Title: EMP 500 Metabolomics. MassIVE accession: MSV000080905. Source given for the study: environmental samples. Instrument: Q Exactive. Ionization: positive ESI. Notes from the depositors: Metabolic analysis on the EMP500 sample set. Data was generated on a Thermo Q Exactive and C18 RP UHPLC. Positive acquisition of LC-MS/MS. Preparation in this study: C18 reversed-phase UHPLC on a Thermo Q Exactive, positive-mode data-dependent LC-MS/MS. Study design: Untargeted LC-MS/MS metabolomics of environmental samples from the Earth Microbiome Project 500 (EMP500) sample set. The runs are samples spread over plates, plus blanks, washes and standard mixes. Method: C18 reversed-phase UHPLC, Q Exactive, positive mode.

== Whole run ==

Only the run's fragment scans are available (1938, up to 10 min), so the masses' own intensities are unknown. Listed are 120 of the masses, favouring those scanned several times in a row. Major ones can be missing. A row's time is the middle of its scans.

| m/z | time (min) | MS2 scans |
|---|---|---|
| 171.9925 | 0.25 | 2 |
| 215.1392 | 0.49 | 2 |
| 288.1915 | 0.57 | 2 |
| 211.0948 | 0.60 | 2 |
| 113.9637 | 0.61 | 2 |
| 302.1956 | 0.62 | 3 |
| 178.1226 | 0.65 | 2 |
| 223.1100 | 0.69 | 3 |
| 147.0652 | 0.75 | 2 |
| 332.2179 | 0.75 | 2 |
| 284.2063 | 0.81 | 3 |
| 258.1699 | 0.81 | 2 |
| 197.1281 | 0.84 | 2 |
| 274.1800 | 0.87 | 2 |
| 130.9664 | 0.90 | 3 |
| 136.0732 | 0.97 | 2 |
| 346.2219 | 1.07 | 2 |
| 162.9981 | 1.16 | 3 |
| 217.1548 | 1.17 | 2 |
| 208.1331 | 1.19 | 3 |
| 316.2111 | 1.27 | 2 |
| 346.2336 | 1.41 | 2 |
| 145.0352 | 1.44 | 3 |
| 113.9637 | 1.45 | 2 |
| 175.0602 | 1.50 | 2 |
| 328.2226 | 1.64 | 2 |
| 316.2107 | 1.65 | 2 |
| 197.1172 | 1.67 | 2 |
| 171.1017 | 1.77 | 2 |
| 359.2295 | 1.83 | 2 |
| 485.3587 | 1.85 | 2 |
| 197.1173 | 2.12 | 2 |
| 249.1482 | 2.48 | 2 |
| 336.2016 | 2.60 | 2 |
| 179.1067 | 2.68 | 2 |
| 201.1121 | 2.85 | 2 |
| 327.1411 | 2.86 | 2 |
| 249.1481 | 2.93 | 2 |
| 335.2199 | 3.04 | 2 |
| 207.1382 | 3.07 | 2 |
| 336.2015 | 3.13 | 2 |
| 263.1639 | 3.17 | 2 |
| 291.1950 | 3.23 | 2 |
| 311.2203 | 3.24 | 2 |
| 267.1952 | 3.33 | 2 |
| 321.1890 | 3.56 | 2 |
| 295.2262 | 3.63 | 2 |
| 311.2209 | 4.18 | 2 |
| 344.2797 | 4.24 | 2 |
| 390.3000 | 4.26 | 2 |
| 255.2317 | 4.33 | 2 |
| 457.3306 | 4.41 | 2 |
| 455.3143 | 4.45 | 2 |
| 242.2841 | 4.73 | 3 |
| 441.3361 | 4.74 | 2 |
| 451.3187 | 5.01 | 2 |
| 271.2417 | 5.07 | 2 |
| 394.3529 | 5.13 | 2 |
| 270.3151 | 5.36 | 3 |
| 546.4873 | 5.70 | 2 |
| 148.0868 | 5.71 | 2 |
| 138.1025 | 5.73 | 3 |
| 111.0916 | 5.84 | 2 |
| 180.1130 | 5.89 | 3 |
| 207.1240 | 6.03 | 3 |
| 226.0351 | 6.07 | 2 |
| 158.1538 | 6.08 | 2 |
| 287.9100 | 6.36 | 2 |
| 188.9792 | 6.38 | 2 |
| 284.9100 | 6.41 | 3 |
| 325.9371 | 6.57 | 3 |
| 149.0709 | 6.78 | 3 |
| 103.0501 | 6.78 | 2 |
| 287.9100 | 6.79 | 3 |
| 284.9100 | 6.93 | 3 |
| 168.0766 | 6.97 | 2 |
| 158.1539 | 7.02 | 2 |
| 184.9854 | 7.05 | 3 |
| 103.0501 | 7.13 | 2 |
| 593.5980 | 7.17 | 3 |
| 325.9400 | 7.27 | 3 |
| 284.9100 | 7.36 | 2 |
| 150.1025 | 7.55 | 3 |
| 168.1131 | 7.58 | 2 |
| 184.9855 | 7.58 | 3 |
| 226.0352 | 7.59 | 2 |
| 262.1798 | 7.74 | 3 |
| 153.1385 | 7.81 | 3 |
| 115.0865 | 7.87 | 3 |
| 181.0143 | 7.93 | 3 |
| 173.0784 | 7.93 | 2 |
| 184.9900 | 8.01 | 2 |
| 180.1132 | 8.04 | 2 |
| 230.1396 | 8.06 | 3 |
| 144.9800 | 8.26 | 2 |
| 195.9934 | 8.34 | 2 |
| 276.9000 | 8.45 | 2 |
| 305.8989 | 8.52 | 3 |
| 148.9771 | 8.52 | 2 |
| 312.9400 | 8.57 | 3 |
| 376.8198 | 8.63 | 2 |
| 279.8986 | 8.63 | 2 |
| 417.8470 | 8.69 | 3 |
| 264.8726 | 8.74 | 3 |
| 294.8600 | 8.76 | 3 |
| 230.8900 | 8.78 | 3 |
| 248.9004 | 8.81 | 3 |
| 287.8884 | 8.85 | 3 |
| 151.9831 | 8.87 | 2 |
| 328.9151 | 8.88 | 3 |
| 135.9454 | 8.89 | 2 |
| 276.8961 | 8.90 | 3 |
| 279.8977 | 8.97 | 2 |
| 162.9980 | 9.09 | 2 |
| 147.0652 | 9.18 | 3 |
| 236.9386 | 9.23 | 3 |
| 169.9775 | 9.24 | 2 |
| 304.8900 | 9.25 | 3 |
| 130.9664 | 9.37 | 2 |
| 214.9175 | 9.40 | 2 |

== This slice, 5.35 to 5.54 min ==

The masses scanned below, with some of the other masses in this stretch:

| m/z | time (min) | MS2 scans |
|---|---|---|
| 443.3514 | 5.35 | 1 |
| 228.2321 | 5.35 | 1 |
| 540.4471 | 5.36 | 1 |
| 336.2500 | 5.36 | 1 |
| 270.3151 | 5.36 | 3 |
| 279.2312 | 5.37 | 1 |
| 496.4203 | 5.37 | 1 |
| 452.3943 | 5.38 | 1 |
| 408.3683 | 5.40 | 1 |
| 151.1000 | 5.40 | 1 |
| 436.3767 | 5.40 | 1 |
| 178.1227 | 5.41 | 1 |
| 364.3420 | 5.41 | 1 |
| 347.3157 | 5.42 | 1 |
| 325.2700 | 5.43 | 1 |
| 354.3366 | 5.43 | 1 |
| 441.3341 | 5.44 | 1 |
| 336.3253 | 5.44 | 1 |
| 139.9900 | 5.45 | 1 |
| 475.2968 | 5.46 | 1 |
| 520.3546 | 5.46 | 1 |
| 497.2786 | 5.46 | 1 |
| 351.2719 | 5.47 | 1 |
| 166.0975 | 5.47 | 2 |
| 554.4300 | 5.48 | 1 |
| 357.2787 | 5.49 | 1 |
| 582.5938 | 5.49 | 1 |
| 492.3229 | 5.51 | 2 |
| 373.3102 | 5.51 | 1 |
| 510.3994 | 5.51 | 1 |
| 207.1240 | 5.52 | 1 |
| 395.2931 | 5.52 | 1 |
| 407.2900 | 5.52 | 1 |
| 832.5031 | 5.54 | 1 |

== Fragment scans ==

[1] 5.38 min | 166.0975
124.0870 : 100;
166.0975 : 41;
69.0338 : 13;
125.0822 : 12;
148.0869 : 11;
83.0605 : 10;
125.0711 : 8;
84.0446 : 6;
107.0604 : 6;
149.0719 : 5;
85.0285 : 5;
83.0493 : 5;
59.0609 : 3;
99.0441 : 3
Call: C8H12N3O+; most likely C8H11N3O as [M+H]+. No structure assigned. Estimated probability 0.86.
Candidates for C8H11N3O [M+H]+, with the chance of each: N-(2,5-dimethylpyrimidin-4-yl)acetamide, CC(=O)Nc1nc(C)ncc1C (in silico), p=0.09; CC(=O)Nc1cnc(C)nc1C (in silico), p=0.04; CC(=O)Nc1nc(C)cnc1C (in silico), p=0.04; not listed, p=0.83
Peak formulas, by exact mass: 166.0975 C8H12N3O+ (precursor); 149.0719 C8H9N2O+; 148.0869 C8H10N3+; 125.0711 C6H9N2O+; 124.0870 C6H10N3+; 107.0604 C6H7N2+; 84.0446 C4H6NO+; 83.0605 C4H7N2+; 83.0493 C5H7O+; 69.0338 C4H5O+

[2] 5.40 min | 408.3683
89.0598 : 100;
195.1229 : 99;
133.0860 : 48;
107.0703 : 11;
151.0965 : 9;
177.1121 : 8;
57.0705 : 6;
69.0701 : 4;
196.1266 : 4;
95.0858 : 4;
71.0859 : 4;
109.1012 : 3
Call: [M+NH4]+ of C22H46O5; a weak lead is 2-[2-[2-(2-tetradecoxyethoxy)ethoxy]ethoxy]ethanol, CCCCCCCCCCCCCCOCCOCCOCCOCCO or something close to it. Estimated probability 0.64. Class: Organooxygen compounds.
Peak formulas, by exact mass: 195.1229 C8H19O5+; 151.0965 C6H15O4+; 107.0703 C4H11O3+; 95.0858 C7H11+; 69.0701 C5H9+; 57.0705 C4H9+

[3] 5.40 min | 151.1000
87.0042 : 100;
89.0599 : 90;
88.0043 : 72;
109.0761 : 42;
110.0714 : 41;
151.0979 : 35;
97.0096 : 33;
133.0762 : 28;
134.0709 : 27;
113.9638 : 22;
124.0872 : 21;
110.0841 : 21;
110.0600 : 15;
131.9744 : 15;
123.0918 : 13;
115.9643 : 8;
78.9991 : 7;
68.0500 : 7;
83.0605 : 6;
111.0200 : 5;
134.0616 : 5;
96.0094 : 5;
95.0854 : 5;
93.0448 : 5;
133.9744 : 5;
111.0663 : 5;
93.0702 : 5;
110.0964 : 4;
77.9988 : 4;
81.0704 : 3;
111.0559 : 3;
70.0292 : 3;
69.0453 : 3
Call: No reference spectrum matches. No confident formula. Fragments with one fitting formula: 124.0872 C6H10N3+, 95.0854 C7H11+, 68.0500 C4H6N+.

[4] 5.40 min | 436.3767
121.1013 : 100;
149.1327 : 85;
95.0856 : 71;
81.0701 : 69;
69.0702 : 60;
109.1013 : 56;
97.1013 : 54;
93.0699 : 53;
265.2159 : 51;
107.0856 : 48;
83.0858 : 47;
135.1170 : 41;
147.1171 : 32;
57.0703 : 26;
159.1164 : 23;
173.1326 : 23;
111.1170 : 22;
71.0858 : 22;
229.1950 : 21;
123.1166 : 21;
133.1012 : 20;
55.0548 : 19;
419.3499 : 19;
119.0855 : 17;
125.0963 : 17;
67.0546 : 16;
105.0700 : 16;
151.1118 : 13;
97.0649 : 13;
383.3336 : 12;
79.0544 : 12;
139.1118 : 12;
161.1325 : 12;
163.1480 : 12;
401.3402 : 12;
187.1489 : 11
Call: Composition C27H50NO3+; not identified further. Estimated probability 0.99.
Peak formulas, by exact mass: 401.3402 C27H45O2+; 265.2159 C17H29O2+; 229.1950 C17H25+; 187.1489 C14H19+; 173.1326 C13H17+; 163.1480 C12H19+; 161.1325 C12H17+; 159.1164 C12H15+; 151.1118 C10H15O+; 149.1327 C11H17+; 147.1171 C11H15+; 139.1118 C9H15O+; 135.1170 C10H15+; 133.1012 C10H13+; 125.0963 C8H13O+; 123.1166 C9H15+; 121.1013 C9H13+; 119.0855 C9H11+; 111.1170 C8H15+; 109.1013 C8H13+; 107.0856 C8H11+; 105.0700 C8H9+; 97.1013 C7H13+; 97.0649 C6H9O+; 95.0856 C7H11+; 93.0699 C7H9+; 83.0858 C6H11+; 81.0701 C6H9+; 79.0544 C6H7+; 71.0858 C5H11+; 69.0702 C5H9+; 67.0546 C5H7+; 57.0703 C4H9+; 55.0548 C4H7+

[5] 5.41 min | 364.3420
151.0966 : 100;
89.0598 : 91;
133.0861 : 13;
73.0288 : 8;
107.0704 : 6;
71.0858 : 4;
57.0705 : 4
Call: [M+NH4]+ of C20H42O4; a weak lead is 2-[2-(2-tetradecoxyethoxy)ethoxy]ethanol, CCCCCCCCCCCCCCOCCOCCOCCO or something close to it. Estimated probability 0.59.
Peak formulas, by exact mass: 151.0966 C6H15O4+; 107.0704 C4H11O3+; 73.0288 C3H5O2+; 71.0858 C5H11+; 57.0705 C4H9+

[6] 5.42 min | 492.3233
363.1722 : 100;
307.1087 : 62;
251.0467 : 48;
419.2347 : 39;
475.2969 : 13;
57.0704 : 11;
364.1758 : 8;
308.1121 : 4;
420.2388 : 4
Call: [M+NH4]+ of C28H43O4P; best candidate, uncertain: bis(2,4-ditert-butylphenyl) hydrogen phosphate, CC(C)(C)c1ccc(OP(=O)(O)Oc2ccc(C(C)(C)C)cc2C(C)(C)C)c(C(C)(C)C)c1. Estimated probability 0.64.
Candidates for C28H43O4P [M+NH4]+, with the chance of each: bis(2,4-ditert-butylphenyl) hydrogen phosphate, CC(C)(C)c1ccc(OP(=O)(O)Oc2ccc(C(C)(C)C)cc2C(C)(C)C)c(C(C)(C)C)c1, p=0.64; bis(2,6-ditert-butylphenyl) hydrogen phosphate, CC(C)(C)c1cccc(C(C)(C)C)c1OP(=O)(O)Oc1c(C(C)(C)C)cccc1C(C)(C)C, p=0.04; bis(3,5-ditert-butylphenyl) hydrogen phosphate, CC(C)(C)c1cc(OP(=O)(O)Oc2cc(C(C)(C)C)cc(C(C)(C)C)c2)cc(C(C)(C)C)c1, p=0.03; not listed, p=0.29
Peak formulas, by exact mass: 475.2969 C28H44O4P+; 419.2347 C24H36O4P+; 363.1722 C20H28O4P+; 307.1087 C16H20O4P+; 251.0467 C12H12O4P+; 57.0704 C4H9+

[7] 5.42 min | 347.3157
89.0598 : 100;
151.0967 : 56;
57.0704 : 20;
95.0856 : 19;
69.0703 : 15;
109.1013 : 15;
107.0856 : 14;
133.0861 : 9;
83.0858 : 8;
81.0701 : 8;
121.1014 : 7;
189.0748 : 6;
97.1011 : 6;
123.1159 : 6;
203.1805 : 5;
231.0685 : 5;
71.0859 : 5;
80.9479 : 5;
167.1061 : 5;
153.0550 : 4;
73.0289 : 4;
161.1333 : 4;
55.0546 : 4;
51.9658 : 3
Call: Comes out with scan 5, and the two masses fit one molecule, C20H42O4, as [M+NH4]+ there and [M+H]+ here. [M+H]+ of C20H42O4; a weak lead is 2-[2-(2-tetradecoxyethoxy)ethoxy]ethanol, CCCCCCCCCCCCCCOCCOCCOCCO or something close to it. Estimated probability 0.66.
Peak formulas, by exact mass: 151.0967 C6H15O4+; 121.1014 C9H13+; 109.1013 C8H13+; 107.0856 C8H11+; 97.1011 C7H13+; 95.0856 C7H11+; 83.0858 C6H11+; 81.0701 C6H9+; 71.0859 C5H11+; 69.0703 C5H9+; 57.0704 C4H9+

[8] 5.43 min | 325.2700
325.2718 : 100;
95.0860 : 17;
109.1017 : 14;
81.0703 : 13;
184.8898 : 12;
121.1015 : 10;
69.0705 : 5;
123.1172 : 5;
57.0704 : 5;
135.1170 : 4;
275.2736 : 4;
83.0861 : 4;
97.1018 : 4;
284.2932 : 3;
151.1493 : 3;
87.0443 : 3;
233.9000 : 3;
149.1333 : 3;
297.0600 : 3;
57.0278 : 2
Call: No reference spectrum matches. No confident formula. Fragments with one fitting formula: 149.1333 C11H17+, 123.1172 C9H15+, 121.1015 C9H13+, 109.1017 C8H13+, 97.1018 C7H13+, 95.0860 C7H11+, 87.0443 C4H7O2+, 83.0861 C6H11+, 81.0703 C6H9+, 69.0705 C5H9+, 57.0704 C4H9+.

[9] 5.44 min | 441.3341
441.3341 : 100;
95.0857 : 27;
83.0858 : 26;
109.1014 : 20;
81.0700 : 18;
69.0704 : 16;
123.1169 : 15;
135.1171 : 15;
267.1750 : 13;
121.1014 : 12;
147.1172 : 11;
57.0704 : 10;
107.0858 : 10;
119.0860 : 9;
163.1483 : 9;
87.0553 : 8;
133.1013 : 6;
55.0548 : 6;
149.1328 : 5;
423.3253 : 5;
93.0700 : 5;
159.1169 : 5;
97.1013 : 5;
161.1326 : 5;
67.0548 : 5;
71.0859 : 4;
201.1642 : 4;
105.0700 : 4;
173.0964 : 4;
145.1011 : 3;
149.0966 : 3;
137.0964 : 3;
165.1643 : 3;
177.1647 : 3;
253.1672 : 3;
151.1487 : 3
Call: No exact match. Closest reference: enoxolone, CC1(C(=O)O)CCC2(C)CCC3(C)C(=CC(=O)C4C5(C)CCC(O)C(C)(C)C5CCC43C)C2C1 ([M+H-H2O]+ 453.3363), shifted by -12.0000 (-C). Ion formula C29H45O3+. Treat the relationship as a lead only.
Peak formulas, by exact mass: 441.3341 C29H45O3+ (precursor); 423.3253 C29H43O2+; 201.1642 C15H21+; 177.1647 C13H21+; 163.1483 C12H19+; 161.1326 C12H17+; 159.1169 C12H15+; 151.1487 C11H19+; 149.1328 C11H17+; 149.0966 C10H13O+; 147.1172 C11H15+; 145.1011 C11H13+; 137.0964 C9H13O+; 135.1171 C10H15+; 133.1013 C10H13+; 123.1169 C9H15+; 121.1014 C9H13+; 119.0860 C9H11+; 109.1014 C8H13+; 107.0858 C8H11+; 105.0700 C8H9+; 97.1013 C7H13+; 95.0857 C7H11+; 93.0700 C7H9+; 83.0858 C6H11+; 81.0700 C6H9+; 71.0859 C5H11+; 69.0704 C5H9+; 67.0548 C5H7+; 57.0704 C4H9+; 55.0548 C4H7+

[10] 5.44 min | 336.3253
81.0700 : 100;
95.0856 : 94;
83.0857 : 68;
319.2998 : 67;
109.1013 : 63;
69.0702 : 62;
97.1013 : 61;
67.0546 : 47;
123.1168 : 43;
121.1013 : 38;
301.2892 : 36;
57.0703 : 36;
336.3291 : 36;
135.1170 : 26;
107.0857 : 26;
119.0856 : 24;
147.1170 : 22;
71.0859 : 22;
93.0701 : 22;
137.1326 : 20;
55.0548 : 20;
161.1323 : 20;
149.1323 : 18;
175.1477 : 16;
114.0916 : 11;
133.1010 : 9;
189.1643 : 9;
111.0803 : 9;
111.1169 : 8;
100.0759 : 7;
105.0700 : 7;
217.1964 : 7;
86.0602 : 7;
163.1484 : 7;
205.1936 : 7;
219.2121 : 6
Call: A weak lead: FA 22:2 amide, C22H41NO, [M+H]+. Estimated probability 0.61.
Peak formulas, by exact mass: 336.3291 C22H42NO+ (precursor); 319.2998 C22H39O+; 301.2892 C22H37+; 175.1477 C13H19+; 163.1484 C12H19+; 161.1323 C12H17+; 149.1323 C11H17+; 147.1170 C11H15+; 137.1326 C10H17+; 135.1170 C10H15+; 133.1010 C10H13+; 123.1168 C9H15+; 121.1013 C9H13+; 119.0856 C9H11+; 114.0916 C6H12NO+; 111.1169 C8H15+; 111.0803 C7H11O+; 109.1013 C8H13+; 107.0857 C8H11+; 105.0700 C8H9+; 100.0759 C5H10NO+; 97.1013 C7H13+; 95.0856 C7H11+; 93.0701 C7H9+; 86.0602 C4H8NO+; 83.0857 C6H11+; 81.0700 C6H9+; 71.0859 C5H11+; 69.0702 C5H9+; 67.0546 C5H7+; 57.0703 C4H9+; 55.0548 C4H7+

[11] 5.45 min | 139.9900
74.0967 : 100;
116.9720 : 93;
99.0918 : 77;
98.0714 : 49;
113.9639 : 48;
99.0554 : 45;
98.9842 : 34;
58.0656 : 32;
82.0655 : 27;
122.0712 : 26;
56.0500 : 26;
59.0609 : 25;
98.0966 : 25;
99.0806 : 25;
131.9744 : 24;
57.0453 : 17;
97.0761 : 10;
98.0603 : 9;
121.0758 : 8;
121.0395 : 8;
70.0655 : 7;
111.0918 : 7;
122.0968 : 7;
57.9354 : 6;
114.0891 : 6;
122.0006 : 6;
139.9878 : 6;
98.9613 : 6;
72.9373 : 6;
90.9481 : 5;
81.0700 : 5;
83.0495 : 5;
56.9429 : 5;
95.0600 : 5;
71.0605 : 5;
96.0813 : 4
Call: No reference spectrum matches. No confident formula.

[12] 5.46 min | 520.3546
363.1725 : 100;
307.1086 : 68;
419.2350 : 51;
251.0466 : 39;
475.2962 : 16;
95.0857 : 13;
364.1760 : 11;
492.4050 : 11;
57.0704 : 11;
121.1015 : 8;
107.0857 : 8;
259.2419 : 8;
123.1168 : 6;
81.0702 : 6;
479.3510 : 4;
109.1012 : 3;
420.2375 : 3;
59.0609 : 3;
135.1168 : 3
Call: [M+NH4]+ of C30H47O4P; best candidate, uncertain: bis(2,4-ditert-butylphenyl) ethyl phosphate, CCOP(=O)(Oc1ccc(C(C)(C)C)cc1C(C)(C)C)Oc1ccc(C(C)(C)C)cc1C(C)(C)C. Estimated probability 0.63.
Candidates for C30H47O4P [M+NH4]+, with the chance of each: bis(2,4-ditert-butylphenyl) ethyl phosphate, CCOP(=O)(Oc1ccc(C(C)(C)C)cc1C(C)(C)C)Oc1ccc(C(C)(C)C)cc1C(C)(C)C, p=0.63; not listed, p=0.37
Peak formulas, by exact mass: 475.2962 C28H44O4P+; 419.2350 C24H36O4P+; 363.1725 C20H28O4P+; 307.1086 C16H20O4P+; 259.2419 C19H31+; 251.0466 C12H12O4P+; 123.1168 C9H15+; 121.1015 C9H13+; 107.0857 C8H11+; 95.0857 C7H11+; 81.0702 C6H9+; 57.0704 C4H9+

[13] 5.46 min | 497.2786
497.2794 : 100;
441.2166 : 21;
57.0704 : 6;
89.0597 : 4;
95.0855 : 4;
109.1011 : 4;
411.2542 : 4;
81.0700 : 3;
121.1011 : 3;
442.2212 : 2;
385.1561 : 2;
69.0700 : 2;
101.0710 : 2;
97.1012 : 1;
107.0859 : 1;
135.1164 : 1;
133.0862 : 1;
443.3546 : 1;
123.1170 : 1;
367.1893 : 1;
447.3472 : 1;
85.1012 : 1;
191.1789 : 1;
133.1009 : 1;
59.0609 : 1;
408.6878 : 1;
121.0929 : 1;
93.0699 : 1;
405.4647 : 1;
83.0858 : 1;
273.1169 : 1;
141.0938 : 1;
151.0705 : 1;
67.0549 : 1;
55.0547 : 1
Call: Comes out with scan 6, and together they fit one molecule, C28H43O4P, as [M+NH4]+ there and [M+Na]+ here. Without that clue: Tentative composition C24H41N4O5S+. A better scan would help confirm this. Estimated probability 0.65.
Candidates for C24H40N4O5S [M+H]+, with the chance of each: Cc1c(C)c(S(=O)(=O)NC(N)=NCCCC(N)C(=O)OC(C)(C)C)c(C)c2c1OC(C)(C)CC2, p=0.36; not listed, p=0.64
Peak formulas, by exact mass: 497.2794 C24H41N4O5S+ (precursor); 441.2166 C20H33N4O5S+; 411.2542 C21H37N3O3S+•; 385.1561 C16H25N4O5S+; 191.1789 C14H23+; 135.1164 C10H15+; 133.1009 C10H13+; 123.1170 C9H15+; 121.1011 C9H13+; 109.1011 C8H13+; 107.0859 C8H11+; 101.0710 C4H9N2O+; 97.1012 C7H13+; 95.0855 C7H11+; 85.1012 C6H13+; 81.0700 C6H9+; 69.0700 C5H9+; 57.0704 C4H9+

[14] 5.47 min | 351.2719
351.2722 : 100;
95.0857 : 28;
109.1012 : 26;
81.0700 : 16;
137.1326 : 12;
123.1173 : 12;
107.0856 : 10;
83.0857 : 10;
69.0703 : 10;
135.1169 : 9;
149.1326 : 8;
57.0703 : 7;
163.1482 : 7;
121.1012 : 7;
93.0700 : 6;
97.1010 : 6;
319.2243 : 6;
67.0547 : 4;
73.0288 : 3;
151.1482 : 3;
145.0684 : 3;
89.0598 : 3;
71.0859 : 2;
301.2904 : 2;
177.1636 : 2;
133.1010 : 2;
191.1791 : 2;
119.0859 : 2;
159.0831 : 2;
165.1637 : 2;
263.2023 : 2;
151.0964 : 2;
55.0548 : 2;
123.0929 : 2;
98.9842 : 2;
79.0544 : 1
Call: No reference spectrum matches. Formula candidates: C22H39OS+ 0.09. Fragments with one fitting formula: 165.1637 C12H21+, 163.1482 C12H19+, 151.1482 C11H19+, 149.1326 C11H17+, 137.1326 C10H17+, 135.1169 C10H15+, 133.1010 C10H13+, 123.1173 C9H15+, 121.1012 C9H13+, 119.0859 C9H11+, 109.1012 C8H13+, 107.0856 C8H11+, 97.1010 C7H13+, 95.0857 C7H11+, 93.0700 C7H9+, 89.0598 C4H9O2+, 83.0857 C6H11+, 81.0700 C6H9+, 79.0544 C6H7+, 73.0288 C3H5O2+, 71.0859 C5H11+, 69.0703 C5H9+, 67.0547 C5H7+, 57.0703 C4H9+, 55.0548 C4H7+.

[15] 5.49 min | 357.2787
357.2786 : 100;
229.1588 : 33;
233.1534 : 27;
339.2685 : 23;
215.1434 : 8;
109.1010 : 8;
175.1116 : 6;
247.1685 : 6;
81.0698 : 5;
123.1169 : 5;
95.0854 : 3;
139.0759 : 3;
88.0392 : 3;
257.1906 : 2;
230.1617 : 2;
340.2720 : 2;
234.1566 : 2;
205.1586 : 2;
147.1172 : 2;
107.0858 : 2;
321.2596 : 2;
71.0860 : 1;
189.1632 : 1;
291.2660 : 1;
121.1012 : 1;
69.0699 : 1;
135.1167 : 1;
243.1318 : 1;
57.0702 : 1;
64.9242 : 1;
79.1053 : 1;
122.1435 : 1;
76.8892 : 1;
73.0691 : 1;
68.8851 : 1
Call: Composition C24H37O2+; not identified further. Estimated probability 0.98.
Peak formulas, by exact mass: 357.2786 C24H37O2+ (precursor); 339.2685 C24H35O+; 321.2596 C24H33+; 257.1906 C18H25O+; 247.1685 C16H23O2+; 233.1534 C15H21O2+; 229.1588 C16H21O+; 215.1434 C15H19O+; 205.1586 C14H21O+; 189.1632 C14H21+; 175.1116 C12H15O+; 147.1172 C11H15+; 139.0759 C8H11O2+; 135.1167 C10H15+; 123.1169 C9H15+; 121.1012 C9H13+; 109.1010 C8H13+; 107.0858 C8H11+; 95.0854 C7H11+; 81.0698 C6H9+; 71.0860 C5H11+; 69.0699 C5H9+; 57.0702 C4H9+

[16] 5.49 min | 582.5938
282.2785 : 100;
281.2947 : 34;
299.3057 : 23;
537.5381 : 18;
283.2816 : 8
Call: [M+NH4]+ of C36H72N2O2; a weak lead is N-[2-(hexadecanoylamino)ethyl]octadecanamide, CCCCCCCCCCCCCCCCCC(=O)NCCNC(=O)CCCCCCCCCCCCCCC or something close to it. Estimated probability 0.52.
Peak formulas, by exact mass: 537.5381 C34H69N2O2+; 299.3057 C18H39N2O+; 282.2785 C18H36NO+; 281.2947 C18H37N2+

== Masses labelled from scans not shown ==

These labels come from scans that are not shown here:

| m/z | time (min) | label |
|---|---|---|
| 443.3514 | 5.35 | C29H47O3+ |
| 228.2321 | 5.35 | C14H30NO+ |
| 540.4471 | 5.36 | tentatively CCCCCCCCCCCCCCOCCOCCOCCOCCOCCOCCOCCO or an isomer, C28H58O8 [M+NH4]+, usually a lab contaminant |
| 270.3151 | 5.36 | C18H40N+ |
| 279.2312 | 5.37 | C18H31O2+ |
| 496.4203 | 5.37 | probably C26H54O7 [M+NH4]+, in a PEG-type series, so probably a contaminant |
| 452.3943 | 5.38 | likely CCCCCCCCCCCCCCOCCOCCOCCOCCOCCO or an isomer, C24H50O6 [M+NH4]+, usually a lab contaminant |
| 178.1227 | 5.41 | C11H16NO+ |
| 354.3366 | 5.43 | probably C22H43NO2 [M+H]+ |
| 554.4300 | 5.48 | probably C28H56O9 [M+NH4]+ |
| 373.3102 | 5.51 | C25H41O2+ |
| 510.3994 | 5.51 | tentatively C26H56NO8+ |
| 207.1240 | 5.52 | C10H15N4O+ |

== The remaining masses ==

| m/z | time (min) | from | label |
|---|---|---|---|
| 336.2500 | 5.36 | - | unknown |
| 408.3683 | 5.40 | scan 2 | tentatively 2-[2-[2-(2-tetradecoxyethoxy)ethoxy]ethoxy]ethanol or an isomer, C22H46O5 [M+NH4]+, usually a lab contaminant |
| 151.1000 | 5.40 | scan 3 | unknown |
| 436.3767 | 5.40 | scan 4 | C27H50NO3+ |
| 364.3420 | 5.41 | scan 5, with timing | probably [M+NH4]+ of the molecule that gives 347.3157 (tentatively 2-[2-(2-tetradecoxyethoxy)ethoxy]ethanol or an isomer), usually a lab contaminant |
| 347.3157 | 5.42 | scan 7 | tentatively 2-[2-(2-tetradecoxyethoxy)ethoxy]ethanol or an isomer, C20H42O4 [M+H]+, usually a lab contaminant |
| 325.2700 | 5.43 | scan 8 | unknown |
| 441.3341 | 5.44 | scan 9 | C29H45O3+ |
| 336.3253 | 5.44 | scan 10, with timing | tentatively FA 22:2 amide, C22H41NO [M+H]+, usually a lab contaminant, though it may just be [M+H-H2O]+ of the molecule that gives 354.3366 (C22H43NO2) |
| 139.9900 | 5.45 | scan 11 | unknown |
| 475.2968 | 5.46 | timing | probably [M+H]+ of the molecule that gives 492.3229 (C28H43O4P), usually a lab contaminant |
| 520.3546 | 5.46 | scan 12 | tentatively bis(2,4-ditert-butylphenyl) ethyl phosphate, C30H47O4P [M+NH4]+, usually a lab contaminant |
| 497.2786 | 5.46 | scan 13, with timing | tentatively C24H41N4O5S+, though it may just be [M+Na]+ of the molecule that gives 492.3229 (C28H43O4P), usually a lab contaminant |
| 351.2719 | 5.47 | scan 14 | unknown |
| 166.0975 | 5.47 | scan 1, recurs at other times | probably C8H11N3O [M+H]+ (perhaps background, or a peak's tail) |
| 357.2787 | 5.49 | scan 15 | C24H37O2+ |
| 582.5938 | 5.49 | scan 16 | tentatively N-[2-(hexadecanoylamino)ethyl]octadecanamide or an isomer, C36H72N2O2 [M+NH4]+, usually a lab contaminant |
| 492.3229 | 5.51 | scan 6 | tentatively bis(2,4-ditert-butylphenyl) hydrogen phosphate, C28H43O4P [M+NH4]+, usually a lab contaminant |
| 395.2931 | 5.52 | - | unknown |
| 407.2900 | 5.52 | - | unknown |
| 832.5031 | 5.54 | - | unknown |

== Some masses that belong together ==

- At 5.42 min, 2 masses probably come from one molecule, tentatively 2-[2-(2-tetradecoxyethoxy)ethoxy]ethanol or an isomer (C20H42O4), usually a lab contaminant: 347.3157 [M+H]+ and 364.3420 [M+NH4]+.
- At 5.51 min, 2 masses probably come from one molecule, tentatively bis(2,4-ditert-butylphenyl) hydrogen phosphate (C28H43O4P), usually a lab contaminant: 492.3229 [M+NH4]+ and 475.2968 [M+H]+.